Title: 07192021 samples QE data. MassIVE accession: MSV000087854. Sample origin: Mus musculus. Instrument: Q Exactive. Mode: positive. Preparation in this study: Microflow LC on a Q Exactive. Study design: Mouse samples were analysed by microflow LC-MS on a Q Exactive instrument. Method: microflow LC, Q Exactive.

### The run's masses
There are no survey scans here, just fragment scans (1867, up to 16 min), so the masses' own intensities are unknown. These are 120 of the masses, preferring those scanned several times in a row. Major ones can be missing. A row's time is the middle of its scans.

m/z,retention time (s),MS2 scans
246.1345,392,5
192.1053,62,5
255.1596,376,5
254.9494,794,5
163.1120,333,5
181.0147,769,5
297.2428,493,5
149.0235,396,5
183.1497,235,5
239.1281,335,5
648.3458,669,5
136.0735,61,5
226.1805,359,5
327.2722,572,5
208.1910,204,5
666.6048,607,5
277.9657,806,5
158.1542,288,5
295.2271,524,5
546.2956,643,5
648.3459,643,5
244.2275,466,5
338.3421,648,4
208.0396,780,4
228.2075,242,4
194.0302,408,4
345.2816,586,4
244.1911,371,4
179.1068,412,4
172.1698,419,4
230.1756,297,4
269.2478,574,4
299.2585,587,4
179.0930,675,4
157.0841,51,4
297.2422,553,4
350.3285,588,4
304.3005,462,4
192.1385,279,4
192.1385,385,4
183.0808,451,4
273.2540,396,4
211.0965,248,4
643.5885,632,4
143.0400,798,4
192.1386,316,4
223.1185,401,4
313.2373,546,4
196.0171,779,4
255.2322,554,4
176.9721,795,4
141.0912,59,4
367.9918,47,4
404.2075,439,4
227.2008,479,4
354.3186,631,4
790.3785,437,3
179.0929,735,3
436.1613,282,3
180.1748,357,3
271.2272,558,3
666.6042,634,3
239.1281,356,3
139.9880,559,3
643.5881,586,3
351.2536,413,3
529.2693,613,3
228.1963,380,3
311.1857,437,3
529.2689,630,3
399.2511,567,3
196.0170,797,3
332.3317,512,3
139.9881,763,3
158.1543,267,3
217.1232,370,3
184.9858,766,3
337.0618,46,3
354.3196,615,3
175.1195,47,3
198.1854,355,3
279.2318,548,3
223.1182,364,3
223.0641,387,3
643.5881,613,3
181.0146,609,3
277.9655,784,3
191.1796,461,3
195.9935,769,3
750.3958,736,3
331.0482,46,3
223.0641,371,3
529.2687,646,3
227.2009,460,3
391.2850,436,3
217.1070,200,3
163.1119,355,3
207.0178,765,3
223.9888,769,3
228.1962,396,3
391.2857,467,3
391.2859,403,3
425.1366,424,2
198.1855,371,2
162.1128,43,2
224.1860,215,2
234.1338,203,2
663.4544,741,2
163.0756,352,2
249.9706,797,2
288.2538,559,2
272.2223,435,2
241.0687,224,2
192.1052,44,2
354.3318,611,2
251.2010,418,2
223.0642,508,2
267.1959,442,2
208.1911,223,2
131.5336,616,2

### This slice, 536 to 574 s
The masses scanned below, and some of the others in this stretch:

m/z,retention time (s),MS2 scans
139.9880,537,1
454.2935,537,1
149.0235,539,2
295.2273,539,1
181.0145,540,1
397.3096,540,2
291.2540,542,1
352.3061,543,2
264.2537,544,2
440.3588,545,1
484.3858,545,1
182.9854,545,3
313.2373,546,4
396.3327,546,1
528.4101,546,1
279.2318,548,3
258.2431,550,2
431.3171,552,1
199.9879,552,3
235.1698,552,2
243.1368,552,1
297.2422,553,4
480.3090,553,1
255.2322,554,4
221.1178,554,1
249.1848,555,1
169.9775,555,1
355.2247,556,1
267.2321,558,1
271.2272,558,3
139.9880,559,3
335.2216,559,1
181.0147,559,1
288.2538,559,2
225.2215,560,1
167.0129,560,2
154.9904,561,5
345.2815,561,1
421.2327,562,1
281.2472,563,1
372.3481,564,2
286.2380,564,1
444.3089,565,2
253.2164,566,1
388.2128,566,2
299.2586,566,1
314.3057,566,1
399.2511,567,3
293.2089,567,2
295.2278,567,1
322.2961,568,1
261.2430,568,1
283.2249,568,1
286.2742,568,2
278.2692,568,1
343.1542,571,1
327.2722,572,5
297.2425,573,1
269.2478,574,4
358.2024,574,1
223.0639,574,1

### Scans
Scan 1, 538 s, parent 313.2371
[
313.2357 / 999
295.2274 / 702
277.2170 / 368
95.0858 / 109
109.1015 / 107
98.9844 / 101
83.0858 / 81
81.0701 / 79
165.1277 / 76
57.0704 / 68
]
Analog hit: FA 18:2;O3 | [M+H-H2O]+ | delta +2.0157 | +H2. Ion formula C18H33O4+. The scaffold is a hypothesis.
Assigned peaks:
  57.0704: C4H9+
  81.0701: C6H9+
  83.0858: C6H11+
  95.0858: C7H11+
  109.1015: C8H13+
  165.1277: C11H17O+
  277.2170: C18H29O2+ (loss of 2 H2O)
  295.2274: C18H31O3+ (loss of H2O)
  313.2357: C18H33O4+ precursor

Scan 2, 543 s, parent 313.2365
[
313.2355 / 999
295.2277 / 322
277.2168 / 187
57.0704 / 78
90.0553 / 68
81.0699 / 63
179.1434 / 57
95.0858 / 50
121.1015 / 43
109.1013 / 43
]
Small ions: 121.1015 C9H13+, 109.1013 C8H13+, 95.0858 C7H11+, 90.0553 C3H8NO2+, 81.0699 C6H9+, 57.0704 C4H9+.

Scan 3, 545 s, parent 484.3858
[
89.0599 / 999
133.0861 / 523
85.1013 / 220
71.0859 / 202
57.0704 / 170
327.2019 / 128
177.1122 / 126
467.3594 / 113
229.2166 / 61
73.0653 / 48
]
[M+NH4]+ of C24H50O8; a weak lead is CCCCCCCCCCOCCOCCOCCOCCOCCOCCOCCO or something close to it. (p = 0.67). Class: Organooxygen compounds.
Assigned peaks:
  57.0704: C4H9+
  71.0859: C5H11+
  73.0653: C4H9O+
  85.1013: C6H13+
  89.0599: C4H9O2+
  133.0861: C6H13O3+
  177.1122: C8H17O4+
  229.2166: C14H29O2+
  327.2019: C14H31O8+
  467.3594: C24H51O8+ (loss of NH3)

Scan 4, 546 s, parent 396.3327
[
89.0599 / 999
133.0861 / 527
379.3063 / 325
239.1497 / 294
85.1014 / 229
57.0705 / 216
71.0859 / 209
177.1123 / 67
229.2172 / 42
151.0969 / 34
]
[M+NH4]+ of C20H42O6; a weak lead is 2-[2-[2-[2-(2-decoxyethoxy)ethoxy]ethoxy]ethoxy]ethanol, CCCCCCCCCCOCCOCCOCCOCCOCCO or something close to it. (p = 0.52). Class: Organooxygen compounds.
Assigned peaks:
  57.0705: C4H9+
  71.0859: C5H11+
  85.1014: C6H13+
  89.0599: C4H9O2+
  133.0861: C6H13O3+
  177.1123: C8H17O4+
  239.1497: C10H23O6+
  379.3063: C20H43O6+ (loss of NH3)

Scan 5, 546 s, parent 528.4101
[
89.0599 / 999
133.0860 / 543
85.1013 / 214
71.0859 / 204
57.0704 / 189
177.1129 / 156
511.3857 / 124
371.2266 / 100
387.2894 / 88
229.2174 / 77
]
Likely CCCCCCCCCCOCCOCCOCCOCCOCCOCCOCCOCCO or a close isomer (C26H54O9, [M+NH4]+). (p = 0.71). Class: Organooxygen compounds.
Assigned peaks:
  57.0704: C4H9+
  71.0859: C5H11+
  85.1013: C6H13+
  89.0599: C4H9O2+
  133.0860: C6H13O3+
  177.1129: C8H17O4+
  229.2174: C14H29O2+
  371.2266: C16H35O9+
  511.3857: C26H55O9+ (loss of NH3)

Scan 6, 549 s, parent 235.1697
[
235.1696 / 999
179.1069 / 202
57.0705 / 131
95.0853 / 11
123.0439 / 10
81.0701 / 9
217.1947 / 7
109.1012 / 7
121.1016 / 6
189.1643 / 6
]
Likely 3,5-Ditert-butyl-4-hydroxybenzaldehyde, CC(C)(C)c1cc(C=O)cc(C(C)(C)C)c1O (C15H22O2, [M+H]+). (p = 0.87).
Assigned peaks:
  57.0705: C4H9+ from *C(C)(C)C
  81.0701: C6H9+
  95.0853: C7H11+
  123.0439: C7H7O2+
  179.1069: C11H15O2+ from *c1cc(C=O)cc(C(C)(C)C)c1O
  235.1696: C15H23O2+ precursor
Ranked candidates for C15H22O2 [M+H]+:
  3,5-Ditert-butyl-4-hydroxybenzaldehyde, CC(C)(C)c1cc(C=O)cc(C(C)(C)C)c1O, p=0.87
  3,5-Di-tert-butylsalicylaldehyde, CC(C)(C)c1cc(C=O)c(O)c(C(C)(C)C)c1, p=0.06
  something else, p=0.07

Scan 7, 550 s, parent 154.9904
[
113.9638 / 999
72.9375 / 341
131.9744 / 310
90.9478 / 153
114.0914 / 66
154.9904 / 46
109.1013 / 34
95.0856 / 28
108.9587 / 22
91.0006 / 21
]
Likely inorganic or metal-containing ion. (p = 0.80)

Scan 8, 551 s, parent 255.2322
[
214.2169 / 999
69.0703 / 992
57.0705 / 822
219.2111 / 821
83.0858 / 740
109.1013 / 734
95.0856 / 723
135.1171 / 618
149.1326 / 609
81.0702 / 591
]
Composition C16H31O2+; not identified further. (p = 1.00). Class: Fatty Acyls.
Assigned peaks:
  57.0705: C4H9+
  69.0703: C5H9+
  81.0702: C6H9+
  83.0858: C6H11+
  95.0856: C7H11+
  109.1013: C8H13+
  135.1171: C10H15+
  219.2111: C16H27+ (loss of 2 H2O)

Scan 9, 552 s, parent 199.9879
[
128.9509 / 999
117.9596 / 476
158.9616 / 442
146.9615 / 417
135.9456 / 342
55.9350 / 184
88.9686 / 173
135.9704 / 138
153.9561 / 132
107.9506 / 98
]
Likely inorganic or metal-containing ion. (p = 0.80)

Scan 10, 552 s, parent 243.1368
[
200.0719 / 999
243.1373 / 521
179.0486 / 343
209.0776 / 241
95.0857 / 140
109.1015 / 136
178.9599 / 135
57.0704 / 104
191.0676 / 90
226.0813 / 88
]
Small ions: 109.1015 C8H13+, 95.0857 C7H11+, 57.0704 C4H9+.

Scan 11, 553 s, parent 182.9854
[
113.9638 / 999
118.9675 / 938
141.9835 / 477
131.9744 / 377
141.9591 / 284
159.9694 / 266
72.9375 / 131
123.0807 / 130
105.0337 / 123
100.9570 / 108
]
Likely inorganic or metal-containing ion. (p = 0.80)

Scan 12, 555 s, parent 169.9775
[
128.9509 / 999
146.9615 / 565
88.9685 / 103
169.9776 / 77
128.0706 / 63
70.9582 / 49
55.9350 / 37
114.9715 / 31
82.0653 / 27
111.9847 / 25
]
Likely inorganic or metal-containing ion. (p = 0.80)

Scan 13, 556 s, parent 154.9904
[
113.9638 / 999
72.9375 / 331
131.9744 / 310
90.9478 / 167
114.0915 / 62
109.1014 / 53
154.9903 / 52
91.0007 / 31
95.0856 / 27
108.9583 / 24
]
Likely inorganic or metal-containing ion. (p = 0.80)

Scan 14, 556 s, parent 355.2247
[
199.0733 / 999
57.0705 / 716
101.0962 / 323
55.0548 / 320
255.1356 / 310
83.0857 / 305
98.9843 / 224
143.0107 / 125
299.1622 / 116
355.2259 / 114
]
C16H36O6P+; most likely C16H35O6P as [M+H]+. No structure assigned. (p = 0.89).
Assigned peaks:
  55.0548: C4H7+
  57.0705: C4H9+
  83.0857: C6H11+
  98.9843: H4O4P+
  101.0962: C6H13O+
  143.0107: C2H8O5P+
  199.0733: C6H16O5P+
  255.1356: C10H24O5P+
  299.1622: C12H28O6P+ (loss of C4H8)
  355.2259: C16H36O6P+ precursor
Ranked candidates for C16H35O6P [M+H]+:
  CCCCOCCOP(=O)(OCCCC)OCCOCCCC (in silico), p=0.21
  something else, p=0.79

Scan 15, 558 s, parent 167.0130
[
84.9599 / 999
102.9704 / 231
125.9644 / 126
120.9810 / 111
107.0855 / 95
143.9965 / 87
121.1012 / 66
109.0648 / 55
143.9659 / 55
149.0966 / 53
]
Likely inorganic or metal-containing ion. (p = 0.80)

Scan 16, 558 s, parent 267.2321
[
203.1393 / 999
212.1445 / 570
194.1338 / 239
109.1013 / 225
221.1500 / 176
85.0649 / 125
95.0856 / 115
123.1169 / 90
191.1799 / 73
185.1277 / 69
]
Ion formula probably C17H31O2+. Some main peaks are unassigned, so the spectrum may be mixed.

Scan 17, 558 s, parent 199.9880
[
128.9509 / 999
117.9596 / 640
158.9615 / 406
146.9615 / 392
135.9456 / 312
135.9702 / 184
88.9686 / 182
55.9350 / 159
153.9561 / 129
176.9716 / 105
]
Likely inorganic or metal-containing ion. (p = 0.80)

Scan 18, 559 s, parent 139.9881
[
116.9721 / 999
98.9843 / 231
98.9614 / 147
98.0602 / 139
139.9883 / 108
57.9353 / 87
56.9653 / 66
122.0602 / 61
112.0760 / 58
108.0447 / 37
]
Likely inorganic or metal-containing ion. (p = 0.80)

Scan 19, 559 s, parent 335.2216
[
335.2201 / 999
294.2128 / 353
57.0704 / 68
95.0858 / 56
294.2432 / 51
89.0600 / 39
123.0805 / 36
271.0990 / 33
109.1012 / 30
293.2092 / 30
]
Small ions: 123.0805 C8H11O+, 109.1012 C8H13+, 95.0858 C7H11+, 89.0600 C4H9O2+, 57.0704 C4H9+.

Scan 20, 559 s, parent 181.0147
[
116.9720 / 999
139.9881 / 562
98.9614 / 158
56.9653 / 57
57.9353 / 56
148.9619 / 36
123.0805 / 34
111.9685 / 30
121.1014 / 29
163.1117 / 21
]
Likely inorganic or metal-containing ion. (p = 0.80)

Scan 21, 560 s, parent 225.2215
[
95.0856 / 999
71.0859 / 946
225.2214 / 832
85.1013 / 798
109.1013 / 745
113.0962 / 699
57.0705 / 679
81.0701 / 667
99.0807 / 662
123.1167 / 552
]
Composition C15H29O+; not identified further. (p = 1.00).
Assigned peaks:
  57.0705: C4H9+
  71.0859: C5H11+
  81.0701: C6H9+
  85.1013: C6H13+
  95.0856: C7H11+
  99.0807: C6H11O+
  109.1013: C8H13+
  113.0962: C7H13O+
  123.1167: C9H15+
  225.2214: C15H29O+ precursor

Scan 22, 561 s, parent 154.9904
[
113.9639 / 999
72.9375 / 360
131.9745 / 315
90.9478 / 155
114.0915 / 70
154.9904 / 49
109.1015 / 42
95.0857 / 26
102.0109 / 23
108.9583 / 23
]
Likely inorganic or metal-containing ion. (p = 0.80)

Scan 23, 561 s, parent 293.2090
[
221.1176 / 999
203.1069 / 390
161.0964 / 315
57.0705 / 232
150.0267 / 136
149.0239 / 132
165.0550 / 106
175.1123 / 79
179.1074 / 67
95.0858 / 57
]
Composition C16H30NaO3+; not identified further. This ion alone may not settle the call. Some main peaks are unassigned, so the spectrum may be mixed.

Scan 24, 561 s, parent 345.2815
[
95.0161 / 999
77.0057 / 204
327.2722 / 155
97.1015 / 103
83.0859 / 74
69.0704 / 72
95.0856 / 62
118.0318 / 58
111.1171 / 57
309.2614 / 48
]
Candidate ion formulas, none certain: C20H41O2S+, score 0.83. If right, neutral C20H40O2S, [M+H]+. Assuming C20H41O2S+: assigned product ions: 327.2722 C20H39OS+, 309.2614 C20H37S+, 111.1171 C8H15+, 97.1015 C7H13+, 95.0856 C7H11+, 95.0161 C2H7O2S+, 83.0859 C6H11+, 77.0057 C2H5OS+, 69.0704 C5H9+. Precursor loses H2O to 327.2722.

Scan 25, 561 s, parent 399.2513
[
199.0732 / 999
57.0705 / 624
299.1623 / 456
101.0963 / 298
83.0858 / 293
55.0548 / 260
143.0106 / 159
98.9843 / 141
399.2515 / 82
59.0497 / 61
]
Best structure, with high confidence: Tri(butoxyethyl)phosphate, CCCCOCCOP(=O)(OCCOCCCC)OCCOCCCC (C18H39O7P, [M+H]+). (p = 0.97). Class: Organic phosphoric acids and derivatives.
Assigned peaks:
  55.0548: C4H7+
  57.0705: C4H9+ from *CCCC
  59.0497: C3H7O+
  83.0858: C6H11+
  98.9843: H4O4P+
  101.0963: C6H13O+ from *CCOCCCC
  143.0106: C2H8O5P+
  199.0732: C6H16O5P+
  299.1623: C12H28O6P+ from *OP(=O)(OCCOCCCC)OCCOCCCC
  399.2515: C18H40O7P+ precursor
Ranked candidates for C18H39O7P [M+H]+:
  Tri(butoxyethyl)phosphate, CCCCOCCOP(=O)(OCCOCCCC)OCCOCCCC, p=0.97
  something else, p=0.03

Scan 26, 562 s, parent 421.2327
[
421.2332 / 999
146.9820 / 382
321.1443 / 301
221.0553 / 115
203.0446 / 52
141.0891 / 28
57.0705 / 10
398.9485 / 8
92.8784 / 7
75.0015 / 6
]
Appears at about the same time as scan 25, and the two masses fit one molecule, C18H39O7P, as [M+H]+ there and [M+Na]+ here. That would make the ion C18H39NaO7P+.
Assigned peaks:
  141.0891: C6H14NaO2+
  146.9820: C2H5NaO4P+
  203.0446: C6H13NaO4P+
  221.0553: C6H15NaO5P+
  321.1443: C12H27NaO6P+
  421.2332: C18H39NaO7P+ precursor
Ranked candidates for C18H39O7P [M+Na]+:
  Tri(butoxyethyl)phosphate, CCCCOCCOP(=O)(OCCOCCCC)OCCOCCCC, p=0.17
  something else, p=0.83

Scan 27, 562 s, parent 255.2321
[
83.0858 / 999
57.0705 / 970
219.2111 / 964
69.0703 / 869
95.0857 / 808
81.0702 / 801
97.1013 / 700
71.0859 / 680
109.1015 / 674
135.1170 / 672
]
Composition C16H31O2+; not identified further. (p = 1.00). Class: Fatty Acyls.
Assigned peaks:
  57.0705: C4H9+
  69.0703: C5H9+
  71.0859: C5H11+
  81.0702: C6H9+
  83.0858: C6H11+
  95.0857: C7H11+
  97.1013: C7H13+
  109.1015: C8H13+
  135.1170: C10H15+
  219.2111: C16H27+ (loss of 2 H2O)

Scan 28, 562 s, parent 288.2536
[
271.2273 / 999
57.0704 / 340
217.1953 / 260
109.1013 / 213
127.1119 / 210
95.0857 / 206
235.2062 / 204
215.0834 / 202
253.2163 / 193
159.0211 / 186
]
C16H34NO3+; most likely C16H30O3 as [M+NH4]+. No structure assigned. (p = 0.93).
Assigned peaks:
  57.0704: C4H9+
  95.0857: C7H11+
  109.1013: C8H13+
  127.1119: C8H15O+
  217.1953: C16H25+
  235.2062: C16H27O+ (loss of 2 H2O + NH3)
  253.2163: C16H29O2+ (loss of H2O + NH3)
  271.2273: C16H31O3+ (loss of NH3)

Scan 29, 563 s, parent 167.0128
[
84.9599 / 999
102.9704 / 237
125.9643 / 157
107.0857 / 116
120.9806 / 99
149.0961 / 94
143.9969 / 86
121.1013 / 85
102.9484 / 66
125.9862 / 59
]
Likely inorganic or metal-containing ion. (p = 0.80)

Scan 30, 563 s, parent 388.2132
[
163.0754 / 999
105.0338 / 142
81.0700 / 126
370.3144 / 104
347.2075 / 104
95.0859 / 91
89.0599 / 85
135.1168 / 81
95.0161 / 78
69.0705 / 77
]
Ion formula probably C22H30NO5+. (p = 0.56).
Assigned peaks:
  69.0705: C5H9+
  81.0700: C6H9+
  95.0859: C7H11+
  105.0338: C7H5O+
  135.1168: C10H15+
  163.0754: C10H11O2+

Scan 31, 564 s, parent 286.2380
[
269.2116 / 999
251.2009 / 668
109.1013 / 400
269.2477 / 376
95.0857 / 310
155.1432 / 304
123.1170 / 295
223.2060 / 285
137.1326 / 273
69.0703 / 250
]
C16H32NO3+; most likely C16H28O3 as [M+NH4]+. No structure assigned. (p = 0.98).
Assigned peaks:
  69.0703: C5H9+
  95.0857: C7H11+
  109.1013: C8H13+
  123.1170: C9H15+
  137.1326: C10H17+
  155.1432: C10H19O+
  223.2060: C15H27O+ (loss of CH5NO2)
  251.2009: C16H27O2+ (loss of H2O + NH3)
  269.2116: C16H29O3+ (loss of NH3)

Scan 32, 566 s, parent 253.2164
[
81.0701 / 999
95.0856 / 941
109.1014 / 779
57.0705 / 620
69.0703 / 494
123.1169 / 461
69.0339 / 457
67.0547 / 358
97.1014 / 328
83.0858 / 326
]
Composition C16H29O2+; not identified further. (p = 1.00). Class: Fatty Acyls.
Assigned peaks:
  57.0705: C4H9+
  67.0547: C5H7+
  69.0339: C4H5O+
  69.0703: C5H9+
  81.0701: C6H9+
  83.0858: C6H11+
  95.0856: C7H11+
  97.1014: C7H13+
  109.1014: C8H13+
  123.1169: C9H15+

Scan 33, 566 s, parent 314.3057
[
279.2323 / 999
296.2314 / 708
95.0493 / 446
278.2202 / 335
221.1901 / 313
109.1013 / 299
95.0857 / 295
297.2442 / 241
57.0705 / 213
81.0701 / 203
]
Ion formula probably C19H40NO2+. (p = 0.56).
Assigned peaks:
  57.0705: C4H9+
  81.0701: C6H9+
  95.0493: C6H7O+
  95.0857: C7H11+
  109.1013: C8H13+

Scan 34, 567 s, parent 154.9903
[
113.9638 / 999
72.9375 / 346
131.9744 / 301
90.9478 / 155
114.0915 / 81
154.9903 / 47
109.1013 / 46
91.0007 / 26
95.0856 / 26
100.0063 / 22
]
Likely inorganic or metal-containing ion. (p = 0.80)

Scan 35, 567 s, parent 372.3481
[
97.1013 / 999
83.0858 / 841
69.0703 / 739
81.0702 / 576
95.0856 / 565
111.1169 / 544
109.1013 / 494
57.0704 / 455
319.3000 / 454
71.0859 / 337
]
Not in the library, but it fragments like FA 22:1 amide offset by +34.0055 = +H2O2. Ion C22H46NO3+, neutral C22H45NO3. The scaffold is a hypothesis.
Assigned peaks:
  57.0704: C4H9+
  69.0703: C5H9+
  71.0859: C5H11+
  81.0702: C6H9+
  83.0858: C6H11+
  95.0856: C7H11+
  97.1013: C7H13+
  109.1013: C8H13+
  111.1169: C8H15+

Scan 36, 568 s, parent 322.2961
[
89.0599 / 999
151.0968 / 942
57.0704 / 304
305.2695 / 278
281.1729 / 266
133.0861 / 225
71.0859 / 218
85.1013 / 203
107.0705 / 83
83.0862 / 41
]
Likely 2-[2-(2-undecoxyethoxy)ethoxy]ethanol, CCCCCCCCCCCOCCOCCOCCO or a close isomer (C17H36O4, [M+NH4]+). (p = 0.71). Class: Organooxygen compounds.
Assigned peaks:
  57.0704: C4H9+
  71.0859: C5H11+
  83.0862: C6H11+
  85.1013: C6H13+
  107.0705: C4H11O3+
  151.0968: C6H15O4+
  305.2695: C17H37O4+ (loss of NH3)

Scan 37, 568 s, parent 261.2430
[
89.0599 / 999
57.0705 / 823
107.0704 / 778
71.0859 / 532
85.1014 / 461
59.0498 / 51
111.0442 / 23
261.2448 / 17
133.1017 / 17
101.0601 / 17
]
Composition C15H33O3+; not identified further. (p = 1.00). Class: Organooxygen compounds.
Assigned peaks:
  57.0705: C4H9+
  59.0498: C3H7O+
  71.0859: C5H11+
  85.1014: C6H13+
  107.0704: C4H11O3+
  261.2448: C15H33O3+ precursor

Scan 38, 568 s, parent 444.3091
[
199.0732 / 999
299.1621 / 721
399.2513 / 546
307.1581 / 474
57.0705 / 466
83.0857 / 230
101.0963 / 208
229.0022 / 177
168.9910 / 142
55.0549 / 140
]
C20H47NO7P+; most likely C20H43O7P as [M+NH4]+. No structure assigned. (p = 0.86).
Assigned peaks:
  55.0549: C4H7+
  57.0705: C4H9+
  83.0857: C6H11+
  101.0963: C6H13O+
  199.0732: C6H16O5P+
  299.1621: C12H28O6P+
  399.2513: C18H40O7P+ (loss of C2H7N)

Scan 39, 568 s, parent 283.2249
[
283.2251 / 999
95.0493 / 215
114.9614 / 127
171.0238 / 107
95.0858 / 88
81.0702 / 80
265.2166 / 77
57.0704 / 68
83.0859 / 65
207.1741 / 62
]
Composition C15H32NaO3+; not identified further. This ion alone may not settle the call.

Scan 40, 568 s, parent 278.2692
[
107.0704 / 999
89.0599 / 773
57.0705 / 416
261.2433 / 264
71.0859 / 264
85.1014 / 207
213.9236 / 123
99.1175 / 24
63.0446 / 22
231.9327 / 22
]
C15H36NO3+; most likely C15H32O3 as [M+NH4]+. No structure assigned. (p = 0.93). Class: Organooxygen compounds.
Assigned peaks:
  57.0705: C4H9+
  71.0859: C5H11+
  85.1014: C6H13+
  107.0704: C4H11O3+
  261.2433: C15H33O3+ (loss of NH3)
Ranked candidates for C15H32O3 [M+NH4]+:
  2-(2-undecoxyethoxy)ethanol, CCCCCCCCCCCOCCOCCO, p=0.40
  2-[2-(9-methyldecoxy)ethoxy]ethanol, CC(C)CCCCCCCCOCCOCCO, p=0.05
  something else, p=0.55

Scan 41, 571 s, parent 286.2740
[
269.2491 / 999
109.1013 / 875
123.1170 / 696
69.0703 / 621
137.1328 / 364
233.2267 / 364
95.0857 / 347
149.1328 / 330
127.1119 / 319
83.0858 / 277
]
C17H36NO2+; most likely C17H32O2 as [M+NH4]+. No structure assigned. (p = 0.95).
Assigned peaks:
  69.0703: C5H9+
  83.0858: C6H11+
  95.0857: C7H11+
  109.1013: C8H13+
  123.1170: C9H15+
  127.1119: C8H15O+
  137.1328: C10H17+
  149.1328: C11H17+
  233.2267: C17H29+ (loss of 2 H2O + NH3)
  269.2491: C17H33O2+ (loss of NH3)

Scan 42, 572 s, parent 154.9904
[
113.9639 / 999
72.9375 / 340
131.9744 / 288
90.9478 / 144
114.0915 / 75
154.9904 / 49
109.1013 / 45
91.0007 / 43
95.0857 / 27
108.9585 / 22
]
Likely inorganic or metal-containing ion. (p = 0.80)

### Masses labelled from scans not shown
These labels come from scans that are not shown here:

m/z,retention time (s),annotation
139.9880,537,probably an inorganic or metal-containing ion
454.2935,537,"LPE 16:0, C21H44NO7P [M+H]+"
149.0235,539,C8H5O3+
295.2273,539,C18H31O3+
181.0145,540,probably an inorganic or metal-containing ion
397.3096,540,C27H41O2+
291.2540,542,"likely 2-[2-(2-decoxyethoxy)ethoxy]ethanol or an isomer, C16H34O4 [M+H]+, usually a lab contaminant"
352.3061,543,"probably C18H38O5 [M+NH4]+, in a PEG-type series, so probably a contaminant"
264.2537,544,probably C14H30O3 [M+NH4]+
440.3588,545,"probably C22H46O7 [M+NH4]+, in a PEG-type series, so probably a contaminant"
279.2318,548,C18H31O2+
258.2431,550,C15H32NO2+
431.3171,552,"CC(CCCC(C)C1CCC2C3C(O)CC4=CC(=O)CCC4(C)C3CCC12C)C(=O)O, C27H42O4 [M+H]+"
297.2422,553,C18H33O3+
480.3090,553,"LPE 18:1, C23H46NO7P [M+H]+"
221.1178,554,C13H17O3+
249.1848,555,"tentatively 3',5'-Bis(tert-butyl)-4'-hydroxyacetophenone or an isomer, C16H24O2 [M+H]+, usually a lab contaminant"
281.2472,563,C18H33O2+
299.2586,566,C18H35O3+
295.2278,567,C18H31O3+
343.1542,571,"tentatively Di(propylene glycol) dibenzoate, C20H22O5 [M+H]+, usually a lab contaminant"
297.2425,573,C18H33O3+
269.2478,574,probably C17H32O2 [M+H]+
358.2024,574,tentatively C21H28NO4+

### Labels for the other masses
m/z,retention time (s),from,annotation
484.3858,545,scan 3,"tentatively CCCCCCCCCCOCCOCCOCCOCCOCCOCCOCCO or an isomer, C24H50O8 [M+NH4]+, usually a lab contaminant"
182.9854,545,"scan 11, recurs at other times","probably an inorganic or metal-containing ion (perhaps background, or a peak's tail)"
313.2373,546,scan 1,C18H33O4+
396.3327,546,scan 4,"tentatively 2-[2-[2-[2-(2-decoxyethoxy)ethoxy]ethoxy]ethoxy]ethanol or an isomer, C20H42O6 [M+NH4]+, usually a lab contaminant"
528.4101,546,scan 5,"likely CCCCCCCCCCOCCOCCOCCOCCOCCOCCOCCOCCO or an isomer, C26H54O9 [M+NH4]+, usually a lab contaminant"
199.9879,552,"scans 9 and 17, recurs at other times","probably an inorganic or metal-containing ion (perhaps background, or a peak's tail)"
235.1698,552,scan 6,"likely 3,5-Ditert-butyl-4-hydroxybenzaldehyde, C15H22O2 [M+H]+, usually a lab contaminant"
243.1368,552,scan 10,unassigned
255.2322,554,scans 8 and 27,C16H31O2+
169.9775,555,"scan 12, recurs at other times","probably an inorganic or metal-containing ion (perhaps background, or a peak's tail)"
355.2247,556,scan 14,probably C16H35O6P [M+H]+
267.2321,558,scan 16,tentatively C17H31O2+ (the spectrum may be mixed)
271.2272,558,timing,probably [M+H]+ of the molecule that gives 288.2538 (C16H30O3)
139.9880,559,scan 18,probably an inorganic or metal-containing ion
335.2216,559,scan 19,unassigned
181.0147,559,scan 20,probably an inorganic or metal-containing ion
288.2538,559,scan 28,probably C16H30O3 [M+NH4]+
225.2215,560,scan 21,C15H29O+
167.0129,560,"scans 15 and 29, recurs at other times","probably an inorganic or metal-containing ion (perhaps background, or a peak's tail)"
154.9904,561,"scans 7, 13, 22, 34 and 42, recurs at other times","probably an inorganic or metal-containing ion (perhaps background, or a peak's tail)"
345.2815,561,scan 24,unassigned
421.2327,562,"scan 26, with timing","probably [M+Na]+ of the molecule that gives 399.2511 (Tri(butoxyethyl)phosphate), usually a lab contaminant"
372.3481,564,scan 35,C22H46NO3+
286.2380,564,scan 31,probably C16H28O3 [M+NH4]+
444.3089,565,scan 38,probably C20H43O7P [M+NH4]+
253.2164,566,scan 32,C16H29O2+
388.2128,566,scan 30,tentatively C22H30NO5+
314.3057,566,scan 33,tentatively C19H40NO2+
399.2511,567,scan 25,"Tri(butoxyethyl)phosphate, C18H39O7P [M+H]+, usually a lab contaminant"
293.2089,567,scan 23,probably C16H30NaO3+ (the spectrum may be mixed)
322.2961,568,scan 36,"likely 2-[2-(2-undecoxyethoxy)ethoxy]ethanol or an isomer, C17H36O4 [M+NH4]+, usually a lab contaminant"
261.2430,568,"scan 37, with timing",probably [M+H]+ of the molecule that gives 278.2692 (C15H32O3)
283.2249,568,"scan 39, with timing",probably [M+Na]+ of the molecule that gives 278.2692 (C15H32O3)
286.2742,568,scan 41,probably C17H32O2 [M+NH4]+
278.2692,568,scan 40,probably C15H32O3 [M+NH4]+
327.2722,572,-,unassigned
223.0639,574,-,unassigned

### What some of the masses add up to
- At 559 s, 2 masses probably come from one molecule, C16H30O3: 288.2538 [M+NH4]+ and 271.2272 [M+H]+.
- At 567 s, 2 masses probably come from one molecule, Tri(butoxyethyl)phosphate (C18H39O7P), usually a lab contaminant: 399.2511 [M+H]+ and 421.2327 [M+Na]+.
- At 568 s, 3 masses probably come from one molecule, C15H32O3: 278.2692 [M+NH4]+, 261.2430 [M+H]+ and 283.2249 [M+Na]+.